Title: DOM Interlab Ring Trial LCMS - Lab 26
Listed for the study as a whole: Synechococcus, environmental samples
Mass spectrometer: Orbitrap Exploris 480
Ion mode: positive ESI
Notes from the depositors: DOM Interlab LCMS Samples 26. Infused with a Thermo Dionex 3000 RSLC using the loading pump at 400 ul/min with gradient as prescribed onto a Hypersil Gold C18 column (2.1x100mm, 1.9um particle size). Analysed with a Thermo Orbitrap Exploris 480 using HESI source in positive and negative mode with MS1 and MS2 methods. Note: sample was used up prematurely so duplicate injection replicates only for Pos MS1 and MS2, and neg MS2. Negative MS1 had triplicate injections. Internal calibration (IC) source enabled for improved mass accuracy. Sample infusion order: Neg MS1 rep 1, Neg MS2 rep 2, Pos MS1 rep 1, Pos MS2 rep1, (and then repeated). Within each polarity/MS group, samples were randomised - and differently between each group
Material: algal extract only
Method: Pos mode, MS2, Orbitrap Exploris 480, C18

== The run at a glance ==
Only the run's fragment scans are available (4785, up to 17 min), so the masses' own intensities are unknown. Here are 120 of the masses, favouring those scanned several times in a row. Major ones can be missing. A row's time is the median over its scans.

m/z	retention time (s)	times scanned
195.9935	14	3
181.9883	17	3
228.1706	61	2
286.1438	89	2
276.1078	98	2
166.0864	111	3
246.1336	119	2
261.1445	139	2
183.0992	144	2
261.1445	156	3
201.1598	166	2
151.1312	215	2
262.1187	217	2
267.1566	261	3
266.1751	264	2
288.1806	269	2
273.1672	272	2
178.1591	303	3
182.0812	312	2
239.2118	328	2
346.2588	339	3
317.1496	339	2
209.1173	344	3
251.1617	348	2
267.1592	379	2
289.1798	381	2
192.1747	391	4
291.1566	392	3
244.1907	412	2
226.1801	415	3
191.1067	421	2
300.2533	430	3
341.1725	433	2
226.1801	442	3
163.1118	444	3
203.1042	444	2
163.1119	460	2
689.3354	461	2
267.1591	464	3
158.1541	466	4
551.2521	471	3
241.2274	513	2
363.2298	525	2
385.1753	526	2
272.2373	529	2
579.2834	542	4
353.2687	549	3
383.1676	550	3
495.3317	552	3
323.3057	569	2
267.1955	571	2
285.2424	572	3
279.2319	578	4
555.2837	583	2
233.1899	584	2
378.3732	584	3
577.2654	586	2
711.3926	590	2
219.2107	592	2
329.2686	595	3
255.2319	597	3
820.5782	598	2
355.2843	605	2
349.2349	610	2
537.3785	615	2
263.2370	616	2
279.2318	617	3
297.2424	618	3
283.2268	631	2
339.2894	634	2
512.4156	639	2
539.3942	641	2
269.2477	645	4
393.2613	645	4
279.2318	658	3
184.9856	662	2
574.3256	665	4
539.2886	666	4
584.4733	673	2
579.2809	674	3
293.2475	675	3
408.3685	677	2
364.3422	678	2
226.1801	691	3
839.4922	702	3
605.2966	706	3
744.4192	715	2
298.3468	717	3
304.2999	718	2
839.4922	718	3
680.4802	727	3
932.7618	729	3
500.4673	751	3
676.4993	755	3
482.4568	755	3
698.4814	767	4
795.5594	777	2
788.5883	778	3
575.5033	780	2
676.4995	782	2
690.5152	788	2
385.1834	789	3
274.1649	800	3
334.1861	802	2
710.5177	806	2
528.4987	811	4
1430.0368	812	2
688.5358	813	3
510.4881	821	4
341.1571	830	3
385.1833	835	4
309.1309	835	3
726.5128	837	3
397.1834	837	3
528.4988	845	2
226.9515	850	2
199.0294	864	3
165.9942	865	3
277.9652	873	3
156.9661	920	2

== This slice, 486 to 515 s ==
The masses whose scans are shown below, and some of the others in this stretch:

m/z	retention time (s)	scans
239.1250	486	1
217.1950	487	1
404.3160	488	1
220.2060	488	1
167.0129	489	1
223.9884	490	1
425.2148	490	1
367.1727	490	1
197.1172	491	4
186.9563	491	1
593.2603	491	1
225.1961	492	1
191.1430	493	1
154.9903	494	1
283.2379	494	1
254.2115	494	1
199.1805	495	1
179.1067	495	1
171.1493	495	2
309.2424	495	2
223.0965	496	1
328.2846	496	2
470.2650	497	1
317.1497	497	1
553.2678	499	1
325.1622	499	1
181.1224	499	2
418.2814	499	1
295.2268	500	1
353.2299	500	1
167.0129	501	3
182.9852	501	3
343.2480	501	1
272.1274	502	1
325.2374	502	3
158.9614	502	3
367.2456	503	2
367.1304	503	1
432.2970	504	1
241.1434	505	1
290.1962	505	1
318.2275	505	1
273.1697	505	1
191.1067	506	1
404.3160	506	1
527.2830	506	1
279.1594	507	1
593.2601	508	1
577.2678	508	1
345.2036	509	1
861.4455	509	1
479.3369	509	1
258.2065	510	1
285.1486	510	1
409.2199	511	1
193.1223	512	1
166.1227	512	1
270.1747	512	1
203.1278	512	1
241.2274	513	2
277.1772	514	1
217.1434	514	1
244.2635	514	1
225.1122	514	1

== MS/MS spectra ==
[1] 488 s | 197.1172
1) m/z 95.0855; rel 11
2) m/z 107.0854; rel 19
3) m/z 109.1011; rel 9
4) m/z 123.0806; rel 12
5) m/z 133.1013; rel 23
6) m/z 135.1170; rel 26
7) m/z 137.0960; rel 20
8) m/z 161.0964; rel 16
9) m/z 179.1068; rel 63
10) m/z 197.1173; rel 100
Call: Tentatively Loliolide, CC1(C)CC(O)CC2(C)OC(=O)C=C12 (C11H16O3, [M+H]+). (p = 0.63). Class: Benzofurans.
Peak assignments: 197.1173: precursor; 179.1068: C11H15O2+; 161.0964: C11H13O+; 137.0960: C9H13O+; 135.1170: C10H15+; 133.1013: C10H13+; 123.0806: C8H11O+; 109.1011: C8H13+; 107.0854: C8H11+; 95.0855: C7H11+
Possible structures for C11H16O3 [M+H]+ (probability): 63% Loliolide, CC1(C)CC(O)CC2(C)OC(=O)C=C12; 37% something else

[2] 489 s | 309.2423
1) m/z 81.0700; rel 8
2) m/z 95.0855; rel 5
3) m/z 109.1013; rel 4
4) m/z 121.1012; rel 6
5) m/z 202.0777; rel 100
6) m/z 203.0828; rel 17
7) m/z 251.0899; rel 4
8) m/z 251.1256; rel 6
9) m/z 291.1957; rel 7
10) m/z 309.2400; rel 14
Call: Composition C19H33O3+; not identified further. This ion alone may not settle the call. Some main peaks are unassigned, so the spectrum may be mixed.

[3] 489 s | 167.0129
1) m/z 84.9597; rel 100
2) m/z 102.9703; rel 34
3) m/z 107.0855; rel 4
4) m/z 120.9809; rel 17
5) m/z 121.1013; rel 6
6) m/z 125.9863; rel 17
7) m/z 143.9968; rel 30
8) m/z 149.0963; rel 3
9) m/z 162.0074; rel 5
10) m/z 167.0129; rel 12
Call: Likely inorganic or metal-containing ion. This scan alone may not settle the call. (p = 0.78)

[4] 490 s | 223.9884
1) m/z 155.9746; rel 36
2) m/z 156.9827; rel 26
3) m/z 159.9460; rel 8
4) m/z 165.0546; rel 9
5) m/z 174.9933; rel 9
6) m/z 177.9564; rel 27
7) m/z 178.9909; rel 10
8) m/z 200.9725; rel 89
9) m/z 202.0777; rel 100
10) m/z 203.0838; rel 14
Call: Likely metal adduct ion. (p = 0.80)

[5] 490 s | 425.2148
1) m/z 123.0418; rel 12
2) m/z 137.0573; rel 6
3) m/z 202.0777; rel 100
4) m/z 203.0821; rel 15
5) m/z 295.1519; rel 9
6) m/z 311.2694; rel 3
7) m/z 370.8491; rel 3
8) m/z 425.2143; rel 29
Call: Ranked ion formulas (unconfirmed): C20H34NaO8+ 0.38.

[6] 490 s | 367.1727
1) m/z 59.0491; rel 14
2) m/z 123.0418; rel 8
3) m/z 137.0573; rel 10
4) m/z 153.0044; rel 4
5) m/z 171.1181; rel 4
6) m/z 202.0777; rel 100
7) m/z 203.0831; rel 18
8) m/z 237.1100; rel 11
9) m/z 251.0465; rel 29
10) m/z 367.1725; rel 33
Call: Tentative composition C17H28NaO7+. This spectrum alone may not be enough to confirm it.

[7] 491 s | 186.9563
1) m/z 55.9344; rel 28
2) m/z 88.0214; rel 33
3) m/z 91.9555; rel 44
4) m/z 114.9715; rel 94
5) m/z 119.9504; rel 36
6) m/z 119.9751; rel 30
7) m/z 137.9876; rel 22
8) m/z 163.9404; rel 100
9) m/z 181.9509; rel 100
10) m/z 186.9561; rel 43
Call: Likely inorganic or metal-containing ion. (p = 0.80)

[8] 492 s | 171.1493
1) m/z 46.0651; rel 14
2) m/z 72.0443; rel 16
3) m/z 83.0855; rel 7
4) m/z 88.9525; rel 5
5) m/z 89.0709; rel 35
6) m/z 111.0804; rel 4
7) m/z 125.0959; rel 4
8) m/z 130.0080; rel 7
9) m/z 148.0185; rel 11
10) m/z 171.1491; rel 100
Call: Ion C9H19N2O+, likely [M+H]+ of C9H18N2O; structure open. (p = 0.96).
Peak assignments: 171.1491: precursor; 125.0959: C8H13O+; 111.0804: C7H11O+; 89.0709: C3H9N2O+; 83.0855: C6H11+; 72.0443: C3H6NO+; 46.0651: C2H8N+
Possible structures for C9H18N2O [M+H]+ (probability): 44% 3-Cyclohexyl-1,1-dimethylurea, CN(C)C(=O)NC1CCCCC1; 56% something else

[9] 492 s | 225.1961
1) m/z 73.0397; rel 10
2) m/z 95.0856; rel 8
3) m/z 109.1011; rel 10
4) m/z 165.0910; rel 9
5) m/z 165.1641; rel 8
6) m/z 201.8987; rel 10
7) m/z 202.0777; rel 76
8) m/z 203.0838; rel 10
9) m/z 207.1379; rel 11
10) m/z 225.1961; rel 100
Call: Tentative composition C13H25N2O+.

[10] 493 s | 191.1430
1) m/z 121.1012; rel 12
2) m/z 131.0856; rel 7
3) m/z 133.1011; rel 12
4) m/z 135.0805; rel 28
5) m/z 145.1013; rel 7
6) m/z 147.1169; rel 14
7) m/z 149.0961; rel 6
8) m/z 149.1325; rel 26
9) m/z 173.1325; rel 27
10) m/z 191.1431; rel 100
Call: Composition C13H19O+; not identified further. (p = 1.00).
Peak assignments: 191.1431: precursor; 173.1325: C13H17+; 149.1325: C11H17+; 149.0961: C10H13O+; 147.1169: C11H15+; 145.1013: C11H13+; 135.0805: C9H11O+; 133.1011: C10H13+; 131.0856: C10H11+; 121.1012: C9H13+

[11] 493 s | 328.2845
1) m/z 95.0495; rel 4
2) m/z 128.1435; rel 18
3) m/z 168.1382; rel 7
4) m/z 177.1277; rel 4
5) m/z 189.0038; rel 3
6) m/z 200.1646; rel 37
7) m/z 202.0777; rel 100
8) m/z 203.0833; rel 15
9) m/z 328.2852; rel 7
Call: Tentative composition C19H38NO3+. This scan alone may not settle the call. Some main peaks are unassigned, so the spectrum may be mixed.

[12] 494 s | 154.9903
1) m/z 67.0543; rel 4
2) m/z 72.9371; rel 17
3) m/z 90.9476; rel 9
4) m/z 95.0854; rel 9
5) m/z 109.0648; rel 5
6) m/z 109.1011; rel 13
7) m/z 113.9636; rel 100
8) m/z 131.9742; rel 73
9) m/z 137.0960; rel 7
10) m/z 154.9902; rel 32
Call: Probably not a sample metabolite as such: iron adduct ion, FeC4H7N2O+. (p = 0.92)

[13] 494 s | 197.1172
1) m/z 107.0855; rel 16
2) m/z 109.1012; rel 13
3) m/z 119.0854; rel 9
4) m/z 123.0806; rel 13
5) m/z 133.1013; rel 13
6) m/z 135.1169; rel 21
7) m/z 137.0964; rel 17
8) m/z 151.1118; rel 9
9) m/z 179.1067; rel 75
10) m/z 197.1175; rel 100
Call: Tentatively Loliolide, CC1(C)CC(O)CC2(C)OC(=O)C=C12 or a related isomer (C11H16O3, [M+H]+). (p = 0.70). Class: Benzofurans.
Peak assignments: 197.1175: precursor; 179.1067: C11H15O2+; 151.1118: C10H15O+; 137.0964: C9H13O+; 135.1169: C10H15+; 133.1013: C10H13+; 123.0806: C8H11O+; 119.0854: C9H11+; 109.1012: C8H13+; 107.0855: C8H11+
Possible structures for C11H16O3 [M+H]+ (probability): 39% Loliolide, CC1(C)CC(O)CC2(C)OC(=O)C=C12; 61% something else

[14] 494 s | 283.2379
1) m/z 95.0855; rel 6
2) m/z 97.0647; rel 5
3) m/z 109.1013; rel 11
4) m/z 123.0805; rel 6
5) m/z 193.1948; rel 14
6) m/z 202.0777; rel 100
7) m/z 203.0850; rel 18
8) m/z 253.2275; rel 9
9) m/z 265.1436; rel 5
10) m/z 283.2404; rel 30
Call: Fragments with one fitting formula: 123.0805 C8H11O+, 109.1013 C8H13+, 95.0855 C7H11+.

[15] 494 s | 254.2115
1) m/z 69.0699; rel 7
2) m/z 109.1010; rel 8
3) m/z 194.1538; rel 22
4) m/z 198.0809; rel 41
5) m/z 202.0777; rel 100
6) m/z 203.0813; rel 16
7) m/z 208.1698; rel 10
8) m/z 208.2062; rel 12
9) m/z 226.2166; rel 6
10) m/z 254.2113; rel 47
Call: Tentative composition C15H28NO2+.

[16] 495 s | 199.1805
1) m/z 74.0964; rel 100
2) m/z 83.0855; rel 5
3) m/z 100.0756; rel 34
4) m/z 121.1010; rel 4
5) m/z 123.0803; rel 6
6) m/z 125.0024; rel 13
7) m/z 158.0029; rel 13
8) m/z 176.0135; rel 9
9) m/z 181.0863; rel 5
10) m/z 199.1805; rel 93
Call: Tentatively 3-cyclohexyl-1,1-diethylurea, CCN(CC)C(=O)NC1CCCCC1 or a related isomer (C11H22N2O, [M+H]+). (p = 0.50).
Peak assignments: 199.1805: precursor; 100.0756: C5H10NO+; 83.0855: C6H11+; 74.0964: C4H12N+
Possible structures for C11H22N2O [M+H]+ (probability): 47% 3-cyclohexyl-1,1-diethylurea, CCN(CC)C(=O)NC1CCCCC1; 53% something else

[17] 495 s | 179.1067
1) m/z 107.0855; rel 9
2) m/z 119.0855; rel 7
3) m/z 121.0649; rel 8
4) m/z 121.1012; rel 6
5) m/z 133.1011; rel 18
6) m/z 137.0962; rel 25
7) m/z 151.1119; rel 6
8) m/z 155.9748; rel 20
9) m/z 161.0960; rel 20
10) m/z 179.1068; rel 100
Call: Composition C11H15O2+; not identified further. (p = 1.00).
Peak assignments: 179.1068: precursor; 161.0960: C11H13O+; 151.1119: C10H15O+; 137.0962: C9H13O+; 133.1011: C10H13+; 121.1012: C9H13+; 121.0649: C8H9O+; 119.0855: C9H11+; 107.0855: C8H11+

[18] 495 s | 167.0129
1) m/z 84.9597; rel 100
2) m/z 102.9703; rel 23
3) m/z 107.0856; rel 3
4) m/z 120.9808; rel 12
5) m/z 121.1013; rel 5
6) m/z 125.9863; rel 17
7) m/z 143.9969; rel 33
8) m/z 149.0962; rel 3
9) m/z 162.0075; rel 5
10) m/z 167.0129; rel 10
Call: Likely inorganic or metal-containing ion. (p = 0.80)

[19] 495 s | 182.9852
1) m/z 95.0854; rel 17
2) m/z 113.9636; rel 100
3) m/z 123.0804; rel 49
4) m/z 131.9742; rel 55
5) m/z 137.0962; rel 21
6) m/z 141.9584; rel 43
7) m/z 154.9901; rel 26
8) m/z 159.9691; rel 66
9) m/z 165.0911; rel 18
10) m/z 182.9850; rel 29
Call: Likely inorganic or metal-containing ion. This scan alone may not settle the call. (p = 0.78)

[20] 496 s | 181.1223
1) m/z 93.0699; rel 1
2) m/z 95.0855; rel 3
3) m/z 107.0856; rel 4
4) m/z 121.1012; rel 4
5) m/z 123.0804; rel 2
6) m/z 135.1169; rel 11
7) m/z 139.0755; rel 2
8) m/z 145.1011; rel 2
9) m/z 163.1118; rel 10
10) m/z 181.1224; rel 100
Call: [M+H]+, C11H16O2, CC1(C)CCCC2(C)OC(=O)C=C12, Dihydroactinidiolide [level 2].
Peak assignments: 181.1224: precursor; 163.1118: C11H15O+; 145.1011: C11H13+; 139.0755: C8H11O2+; 135.1169: C10H15+; 123.0804: C8H11O+; 121.1012: C9H13+; 107.0856: C8H11+; 95.0855: C7H11+; 93.0699: C7H9+

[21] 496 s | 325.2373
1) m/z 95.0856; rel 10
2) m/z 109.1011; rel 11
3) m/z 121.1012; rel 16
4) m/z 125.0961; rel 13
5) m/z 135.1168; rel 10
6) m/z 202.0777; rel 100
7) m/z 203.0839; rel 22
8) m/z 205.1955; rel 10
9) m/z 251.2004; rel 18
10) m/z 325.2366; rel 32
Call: Tentative composition C19H33O4+.

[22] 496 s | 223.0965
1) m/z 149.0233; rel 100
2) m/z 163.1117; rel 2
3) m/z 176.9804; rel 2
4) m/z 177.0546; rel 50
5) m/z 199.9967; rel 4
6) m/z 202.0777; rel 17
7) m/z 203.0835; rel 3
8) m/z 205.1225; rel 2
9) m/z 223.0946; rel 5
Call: C12H14O4, seen as [M+H]+; assigned to Diethyl phthalate, CCOC(=O)c1ccccc1C(=O)OCC. (p = 0.93). Class: Benzene and substituted derivatives.
Peak assignments: 223.0946: precursor; 177.0546: C10H9O3+; 149.0233: C8H5O3+
Possible structures for C12H14O4 [M+H]+ (probability): 93% Diethyl phthalate, CCOC(=O)c1ccccc1C(=O)OCC; 7% something else

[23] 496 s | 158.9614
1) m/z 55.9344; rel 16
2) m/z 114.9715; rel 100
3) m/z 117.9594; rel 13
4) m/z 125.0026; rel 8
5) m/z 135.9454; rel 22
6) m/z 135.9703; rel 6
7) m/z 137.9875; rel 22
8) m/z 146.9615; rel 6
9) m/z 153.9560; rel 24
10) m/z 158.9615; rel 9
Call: Likely salt cluster ion. (p = 0.80)

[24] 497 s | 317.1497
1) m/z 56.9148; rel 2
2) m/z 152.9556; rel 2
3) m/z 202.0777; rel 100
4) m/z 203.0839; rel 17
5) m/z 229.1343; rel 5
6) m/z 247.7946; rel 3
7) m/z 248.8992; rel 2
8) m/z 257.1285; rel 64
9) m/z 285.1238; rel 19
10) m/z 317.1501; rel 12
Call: Ion C17H21N2O4+, likely [M+H]+ of C17H20N2O4; structure open. (p = 0.73).
Peak assignments: 317.1501: precursor; 285.1238: C16H17N2O3+; 257.1285: C15H17N2O2+; 229.1343: C14H17N2O+

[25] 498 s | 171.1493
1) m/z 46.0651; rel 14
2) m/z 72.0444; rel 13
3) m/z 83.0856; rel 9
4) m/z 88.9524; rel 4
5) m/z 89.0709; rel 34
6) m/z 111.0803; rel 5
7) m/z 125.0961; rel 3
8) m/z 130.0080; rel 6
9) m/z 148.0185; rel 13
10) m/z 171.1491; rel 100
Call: Ion C9H19N2O+, likely [M+H]+ of C9H18N2O; structure open. (p = 0.96).
Peak assignments: 171.1491: precursor; 125.0961: C8H13O+; 111.0803: C7H11O+; 89.0709: C3H9N2O+; 83.0856: C6H11+; 72.0444: C3H6NO+; 46.0651: C2H8N+
Possible structures for C9H18N2O [M+H]+ (probability): 44% 3-Cyclohexyl-1,1-dimethylurea, CN(C)C(=O)NC1CCCCC1; 56% something else

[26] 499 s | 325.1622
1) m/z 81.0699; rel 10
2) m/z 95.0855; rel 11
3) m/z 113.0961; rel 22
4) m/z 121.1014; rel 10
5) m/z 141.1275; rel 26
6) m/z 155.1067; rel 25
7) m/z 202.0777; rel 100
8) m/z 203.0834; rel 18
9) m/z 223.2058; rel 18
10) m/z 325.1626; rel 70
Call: Tentative composition C15H26NaO6+. This ion alone may not settle the call.

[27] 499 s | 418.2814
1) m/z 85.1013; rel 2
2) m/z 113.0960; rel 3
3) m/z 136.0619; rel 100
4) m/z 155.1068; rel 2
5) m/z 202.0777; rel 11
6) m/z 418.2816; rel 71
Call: Tentative composition C22H36N5O3+. (p = 0.64).
Peak assignments: 418.2816: precursor; 136.0619: C5H6N5+
Possible structures for C22H35N5O3 [M+H]+ (probability): 18% CCCCCCCCCCCC(=O)Nc1ncnc2c1ncn2C1CCC(CO)O1; 7% COC(=O)CCCCCCCCCCCCCCC(=O)Nc1ncnc2nc[nH]c12 (in silico); 4% O=C(O)CCCCCCCCCCCCCCCC(=O)Nc1ncnc2nc[nH]c12 (in silico); 71% something else

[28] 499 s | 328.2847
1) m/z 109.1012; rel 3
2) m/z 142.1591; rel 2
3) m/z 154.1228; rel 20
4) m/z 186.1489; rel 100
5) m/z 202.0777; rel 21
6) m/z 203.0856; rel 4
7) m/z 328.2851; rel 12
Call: Tentative composition C19H38NO3+. (p = 0.88).
Peak assignments: 328.2851: precursor; 186.1489: C10H20NO2+; 154.1228: C9H16NO+

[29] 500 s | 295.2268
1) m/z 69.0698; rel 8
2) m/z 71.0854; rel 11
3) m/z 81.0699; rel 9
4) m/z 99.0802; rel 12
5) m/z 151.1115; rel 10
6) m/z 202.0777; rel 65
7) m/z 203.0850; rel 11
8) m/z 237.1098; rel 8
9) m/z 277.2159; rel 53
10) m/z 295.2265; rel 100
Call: Ion C18H31O3+, likely [M+H]+ of C18H30O3; structure open. (p = 0.90).
Peak assignments: 295.2265: precursor; 277.2159: C18H29O2+; 151.1115: C10H15O+; 99.0802: C6H11O+; 81.0699: C6H9+; 71.0854: C5H11+; 69.0698: C5H9+

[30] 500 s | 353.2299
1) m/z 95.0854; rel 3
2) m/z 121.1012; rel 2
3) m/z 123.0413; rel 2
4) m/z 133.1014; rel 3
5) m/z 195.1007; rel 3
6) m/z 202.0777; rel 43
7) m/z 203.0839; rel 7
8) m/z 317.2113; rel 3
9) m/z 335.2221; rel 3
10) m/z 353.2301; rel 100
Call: Fragments with one fitting formula: 133.1014 C10H13+, 121.1012 C9H13+, 95.0854 C7H11+.

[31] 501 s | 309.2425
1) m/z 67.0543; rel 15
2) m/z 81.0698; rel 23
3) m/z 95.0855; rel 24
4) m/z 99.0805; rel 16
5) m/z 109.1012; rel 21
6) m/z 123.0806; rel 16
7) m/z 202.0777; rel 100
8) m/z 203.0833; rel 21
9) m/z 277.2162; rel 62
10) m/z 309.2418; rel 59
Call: Composition C19H33O3+; not identified further. (p = 1.00).
Peak assignments: 309.2418: precursor; 277.2162: C18H29O2+; 123.0806: C8H11O+; 109.1012: C8H13+; 99.0805: C6H11O+; 95.0855: C7H11+; 81.0698: C6H9+; 67.0543: C5H7+

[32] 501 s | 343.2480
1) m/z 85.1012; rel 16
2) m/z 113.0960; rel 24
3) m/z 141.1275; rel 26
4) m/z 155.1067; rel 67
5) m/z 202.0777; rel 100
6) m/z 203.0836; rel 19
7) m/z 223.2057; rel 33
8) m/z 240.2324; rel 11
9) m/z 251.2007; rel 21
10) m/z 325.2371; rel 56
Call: Composition C19H35O5+; not identified further. (p = 0.94).
Peak assignments: 325.2371: C19H33O4+; 251.2007: C16H27O2+; 223.2057: C15H27O+; 155.1067: C9H15O2+; 141.1275: C9H17O+; 113.0960: C7H13O+; 85.1012: C6H13+

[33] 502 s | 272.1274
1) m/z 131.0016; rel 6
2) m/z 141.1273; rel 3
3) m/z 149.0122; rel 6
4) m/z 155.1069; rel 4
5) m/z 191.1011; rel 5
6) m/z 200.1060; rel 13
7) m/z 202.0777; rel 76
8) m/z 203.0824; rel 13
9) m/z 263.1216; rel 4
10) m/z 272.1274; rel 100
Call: Ranked ion formulas (unconfirmed): C16H18NO3+ 0.19. Fragments with one fitting formula: 155.1069 C9H15O2+.

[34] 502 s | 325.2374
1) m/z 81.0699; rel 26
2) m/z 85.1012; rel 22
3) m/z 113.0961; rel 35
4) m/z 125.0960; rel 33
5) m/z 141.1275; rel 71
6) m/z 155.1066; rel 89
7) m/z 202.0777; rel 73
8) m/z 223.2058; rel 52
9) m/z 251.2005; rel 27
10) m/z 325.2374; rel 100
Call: Tentative composition C19H33O4+. (p = 0.74).
Peak assignments: 325.2374: precursor; 251.2005: C16H27O2+; 223.2058: C15H27O+; 155.1066: C9H15O2+; 141.1275: C9H17O+; 125.0960: C8H13O+; 113.0961: C7H13O+; 85.1012: C6H13+; 81.0699: C6H9+

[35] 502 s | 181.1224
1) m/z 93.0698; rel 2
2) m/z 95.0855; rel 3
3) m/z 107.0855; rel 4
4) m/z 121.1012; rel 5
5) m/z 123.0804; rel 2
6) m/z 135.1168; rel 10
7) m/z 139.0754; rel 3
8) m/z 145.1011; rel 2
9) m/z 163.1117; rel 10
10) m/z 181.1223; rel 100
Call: Level 2: Dihydroactinidiolide | C11H16O2 | [M+H]+ | CC1(C)CCCC2(C)OC(=O)C=C12.
Peak assignments: 181.1223: precursor; 163.1117: C11H15O+; 145.1011: C11H13+; 139.0754: C8H11O2+; 135.1168: C10H15+; 123.0804: C8H11O+; 121.1012: C9H13+; 107.0855: C8H11+; 95.0855: C7H11+; 93.0698: C7H9+

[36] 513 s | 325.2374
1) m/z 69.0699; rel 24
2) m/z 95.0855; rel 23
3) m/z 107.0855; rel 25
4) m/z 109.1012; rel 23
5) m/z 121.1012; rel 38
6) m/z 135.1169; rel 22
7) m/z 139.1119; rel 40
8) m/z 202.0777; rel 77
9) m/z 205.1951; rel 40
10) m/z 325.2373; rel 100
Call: Tentative composition C19H33O4+. (p = 0.62).
Peak assignments: 325.2373: precursor; 205.1951: C15H25+; 139.1119: C9H15O+; 135.1169: C10H15+; 121.1012: C9H13+; 109.1012: C8H13+; 107.0855: C8H11+; 95.0855: C7H11+; 69.0699: C5H9+

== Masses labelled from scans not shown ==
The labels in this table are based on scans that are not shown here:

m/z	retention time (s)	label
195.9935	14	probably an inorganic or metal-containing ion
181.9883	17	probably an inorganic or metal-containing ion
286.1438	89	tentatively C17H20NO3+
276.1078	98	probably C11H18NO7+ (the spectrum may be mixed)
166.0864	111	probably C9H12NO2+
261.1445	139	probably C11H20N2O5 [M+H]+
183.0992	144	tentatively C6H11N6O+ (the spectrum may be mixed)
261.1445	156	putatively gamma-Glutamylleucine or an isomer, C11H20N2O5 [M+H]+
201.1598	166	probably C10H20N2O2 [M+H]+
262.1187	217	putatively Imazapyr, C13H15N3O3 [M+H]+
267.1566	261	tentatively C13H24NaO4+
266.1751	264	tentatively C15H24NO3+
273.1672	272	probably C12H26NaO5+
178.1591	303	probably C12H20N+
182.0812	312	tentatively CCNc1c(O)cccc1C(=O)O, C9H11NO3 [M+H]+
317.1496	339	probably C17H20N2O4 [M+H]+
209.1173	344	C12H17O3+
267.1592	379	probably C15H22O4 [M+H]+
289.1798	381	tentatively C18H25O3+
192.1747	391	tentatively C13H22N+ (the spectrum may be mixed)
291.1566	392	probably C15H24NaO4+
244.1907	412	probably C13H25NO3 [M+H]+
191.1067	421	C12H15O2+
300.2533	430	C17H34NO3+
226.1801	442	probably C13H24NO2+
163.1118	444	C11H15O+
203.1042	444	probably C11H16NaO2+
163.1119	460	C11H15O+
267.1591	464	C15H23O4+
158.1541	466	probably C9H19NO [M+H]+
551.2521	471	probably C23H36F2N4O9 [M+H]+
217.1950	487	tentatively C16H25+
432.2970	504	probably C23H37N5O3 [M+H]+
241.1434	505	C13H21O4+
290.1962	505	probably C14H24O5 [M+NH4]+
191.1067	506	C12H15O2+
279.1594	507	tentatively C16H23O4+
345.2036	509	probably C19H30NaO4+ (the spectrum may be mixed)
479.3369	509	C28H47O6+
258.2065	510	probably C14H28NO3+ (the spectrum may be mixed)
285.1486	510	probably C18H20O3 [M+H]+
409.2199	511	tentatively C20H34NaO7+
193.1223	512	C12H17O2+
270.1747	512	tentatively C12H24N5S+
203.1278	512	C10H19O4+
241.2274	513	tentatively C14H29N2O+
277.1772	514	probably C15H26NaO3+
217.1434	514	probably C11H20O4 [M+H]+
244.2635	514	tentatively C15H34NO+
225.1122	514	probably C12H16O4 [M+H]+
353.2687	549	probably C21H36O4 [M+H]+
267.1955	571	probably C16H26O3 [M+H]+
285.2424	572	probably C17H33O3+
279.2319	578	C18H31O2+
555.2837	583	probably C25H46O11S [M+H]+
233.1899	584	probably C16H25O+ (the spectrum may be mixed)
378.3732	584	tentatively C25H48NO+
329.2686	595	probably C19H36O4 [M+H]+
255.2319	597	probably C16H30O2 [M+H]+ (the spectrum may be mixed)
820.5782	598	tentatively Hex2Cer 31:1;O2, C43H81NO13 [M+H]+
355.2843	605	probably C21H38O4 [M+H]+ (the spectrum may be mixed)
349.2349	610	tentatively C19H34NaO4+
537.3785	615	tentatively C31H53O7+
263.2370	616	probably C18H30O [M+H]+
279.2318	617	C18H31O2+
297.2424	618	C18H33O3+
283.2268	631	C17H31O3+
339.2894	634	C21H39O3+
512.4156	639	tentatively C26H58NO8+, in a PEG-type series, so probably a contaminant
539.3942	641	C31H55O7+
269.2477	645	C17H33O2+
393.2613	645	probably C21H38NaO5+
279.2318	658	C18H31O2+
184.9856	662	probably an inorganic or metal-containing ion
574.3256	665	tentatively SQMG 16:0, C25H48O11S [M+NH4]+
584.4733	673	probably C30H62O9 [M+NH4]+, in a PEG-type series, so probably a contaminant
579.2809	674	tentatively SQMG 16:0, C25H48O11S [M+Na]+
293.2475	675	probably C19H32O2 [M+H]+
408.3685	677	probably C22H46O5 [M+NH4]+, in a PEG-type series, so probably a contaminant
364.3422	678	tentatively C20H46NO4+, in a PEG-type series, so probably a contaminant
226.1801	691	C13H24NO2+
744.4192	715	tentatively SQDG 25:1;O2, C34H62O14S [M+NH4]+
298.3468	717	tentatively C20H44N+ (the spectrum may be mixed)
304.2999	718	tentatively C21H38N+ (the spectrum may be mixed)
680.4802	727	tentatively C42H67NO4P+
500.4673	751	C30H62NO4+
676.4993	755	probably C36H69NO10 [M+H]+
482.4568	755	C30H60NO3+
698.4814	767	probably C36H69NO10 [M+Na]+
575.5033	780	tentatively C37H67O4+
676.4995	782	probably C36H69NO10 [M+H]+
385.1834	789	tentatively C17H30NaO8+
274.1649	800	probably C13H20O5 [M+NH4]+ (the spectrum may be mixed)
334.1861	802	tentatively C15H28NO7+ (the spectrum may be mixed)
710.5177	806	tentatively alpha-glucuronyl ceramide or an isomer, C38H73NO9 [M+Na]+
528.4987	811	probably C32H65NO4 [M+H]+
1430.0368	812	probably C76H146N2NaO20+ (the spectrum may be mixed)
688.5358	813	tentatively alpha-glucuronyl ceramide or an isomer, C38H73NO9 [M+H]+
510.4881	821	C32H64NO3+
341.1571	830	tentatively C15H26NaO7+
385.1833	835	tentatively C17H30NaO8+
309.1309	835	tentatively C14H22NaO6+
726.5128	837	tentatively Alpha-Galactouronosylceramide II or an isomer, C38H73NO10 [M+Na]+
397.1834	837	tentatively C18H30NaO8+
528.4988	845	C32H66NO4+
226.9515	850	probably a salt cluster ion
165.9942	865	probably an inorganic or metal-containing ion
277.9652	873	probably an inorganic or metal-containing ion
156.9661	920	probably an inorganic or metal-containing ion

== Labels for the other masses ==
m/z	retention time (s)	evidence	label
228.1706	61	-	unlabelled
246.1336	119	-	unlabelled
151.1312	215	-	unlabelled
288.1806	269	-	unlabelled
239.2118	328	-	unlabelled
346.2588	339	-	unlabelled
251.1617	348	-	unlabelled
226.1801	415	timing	probably [M+H-H2O]+ of the molecule that gives 244.1907 (C13H25NO3)
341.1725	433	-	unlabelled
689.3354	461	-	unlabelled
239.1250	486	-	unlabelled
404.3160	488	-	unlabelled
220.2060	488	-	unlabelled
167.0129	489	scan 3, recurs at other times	probably an inorganic or metal-containing ion (perhaps background, or a peak's tail)
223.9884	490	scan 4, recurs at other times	probably a metal adduct ion (perhaps background, or a peak's tail)
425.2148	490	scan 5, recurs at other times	unlabelled (perhaps background, or a peak's tail)
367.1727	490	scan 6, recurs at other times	tentatively C17H28NaO7+ (perhaps background, or a peak's tail)
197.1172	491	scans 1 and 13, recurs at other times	tentatively Loliolide, C11H16O3 [M+H]+ (perhaps background, or a peak's tail)
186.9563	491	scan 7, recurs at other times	probably an inorganic or metal-containing ion (perhaps background, or a peak's tail)
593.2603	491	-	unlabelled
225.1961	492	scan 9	tentatively C13H25N2O+
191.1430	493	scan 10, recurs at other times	C13H19O+ (perhaps background, or a peak's tail)
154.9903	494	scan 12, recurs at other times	probably an iron adduct ion (perhaps background, or a peak's tail)
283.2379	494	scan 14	unlabelled
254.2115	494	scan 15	tentatively C15H28NO2+
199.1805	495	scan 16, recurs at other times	tentatively 3-cyclohexyl-1,1-diethylurea or an isomer, C11H22N2O [M+H]+ (perhaps background, or a peak's tail)
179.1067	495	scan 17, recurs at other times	C11H15O2+ (perhaps background, or a peak's tail)
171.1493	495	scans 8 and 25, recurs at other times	probably C9H18N2O [M+H]+ (perhaps background, or a peak's tail)
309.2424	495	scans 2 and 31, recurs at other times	probably C19H33O3+ (the spectrum may be mixed) (perhaps background, or a peak's tail)
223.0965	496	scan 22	Diethyl phthalate, C12H14O4 [M+H]+, usually a lab contaminant
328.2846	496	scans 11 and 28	tentatively C19H38NO3+ (the spectrum may be mixed)
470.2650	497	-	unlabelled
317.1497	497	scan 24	probably C17H20N2O4 [M+H]+
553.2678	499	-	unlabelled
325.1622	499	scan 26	tentatively C15H26NaO6+
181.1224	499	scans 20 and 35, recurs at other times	putatively Dihydroactinidiolide, C11H16O2 [M+H]+ (perhaps background, or a peak's tail)
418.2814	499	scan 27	tentatively C22H36N5O3+
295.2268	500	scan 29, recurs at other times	probably C18H30O3 [M+H]+ (perhaps background, or a peak's tail)
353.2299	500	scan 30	unlabelled
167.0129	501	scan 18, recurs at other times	probably an inorganic or metal-containing ion (perhaps background, or a peak's tail)
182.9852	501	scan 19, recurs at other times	probably an inorganic or metal-containing ion (perhaps background, or a peak's tail)
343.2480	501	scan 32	C19H35O5+
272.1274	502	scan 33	unlabelled
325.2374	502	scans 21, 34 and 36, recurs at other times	tentatively C19H33O4+ (perhaps background, or a peak's tail)
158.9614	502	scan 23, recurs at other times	probably a salt cluster ion (perhaps background, or a peak's tail)
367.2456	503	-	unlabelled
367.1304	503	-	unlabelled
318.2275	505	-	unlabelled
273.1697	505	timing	probably [M+H]+ of the molecule that gives 290.1962 (C14H24O5)
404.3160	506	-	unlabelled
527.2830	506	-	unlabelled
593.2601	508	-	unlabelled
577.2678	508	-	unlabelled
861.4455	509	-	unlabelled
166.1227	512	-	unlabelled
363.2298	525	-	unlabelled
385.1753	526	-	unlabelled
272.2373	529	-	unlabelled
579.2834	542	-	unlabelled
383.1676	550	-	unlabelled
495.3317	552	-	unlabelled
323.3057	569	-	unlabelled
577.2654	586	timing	probably [M+Na]+ of the molecule that gives 555.2837 (C25H46O11S)
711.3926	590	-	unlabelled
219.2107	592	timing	probably [M+H-2H2O]+ of the molecule that gives 255.2319 (C16H30O2)
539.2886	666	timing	probably [M+H-H2O]+ of the molecule that gives 574.3256 (tentatively SQMG 16:0)
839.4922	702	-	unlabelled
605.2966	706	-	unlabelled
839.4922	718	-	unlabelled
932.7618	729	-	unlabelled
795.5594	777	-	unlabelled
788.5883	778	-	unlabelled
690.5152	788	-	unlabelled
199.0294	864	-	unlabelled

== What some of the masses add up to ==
- At 412 s, 2 masses probably come from one molecule, C13H25NO3: 244.1907 [M+H]+ and 226.1801 [M+H-H2O]+.
- At 505 s, 2 masses probably come from one molecule, C14H24O5: 290.1962 [M+NH4]+ and 273.1697 [M+H]+.
- At 583 s, 2 masses probably come from one molecule, C25H46O11S: 555.2837 [M+H]+ and 577.2654 [M+Na]+.
- At 597 s, 2 masses probably come from one molecule, C16H30O2: 255.2319 [M+H]+ and 219.2107 [M+H-2H2O]+.
- At 665 s, 2 masses probably come from one molecule, tentatively SQMG 16:0 (C25H48O11S): 574.3256 [M+NH4]+ and 539.2886 [M+H-H2O]+.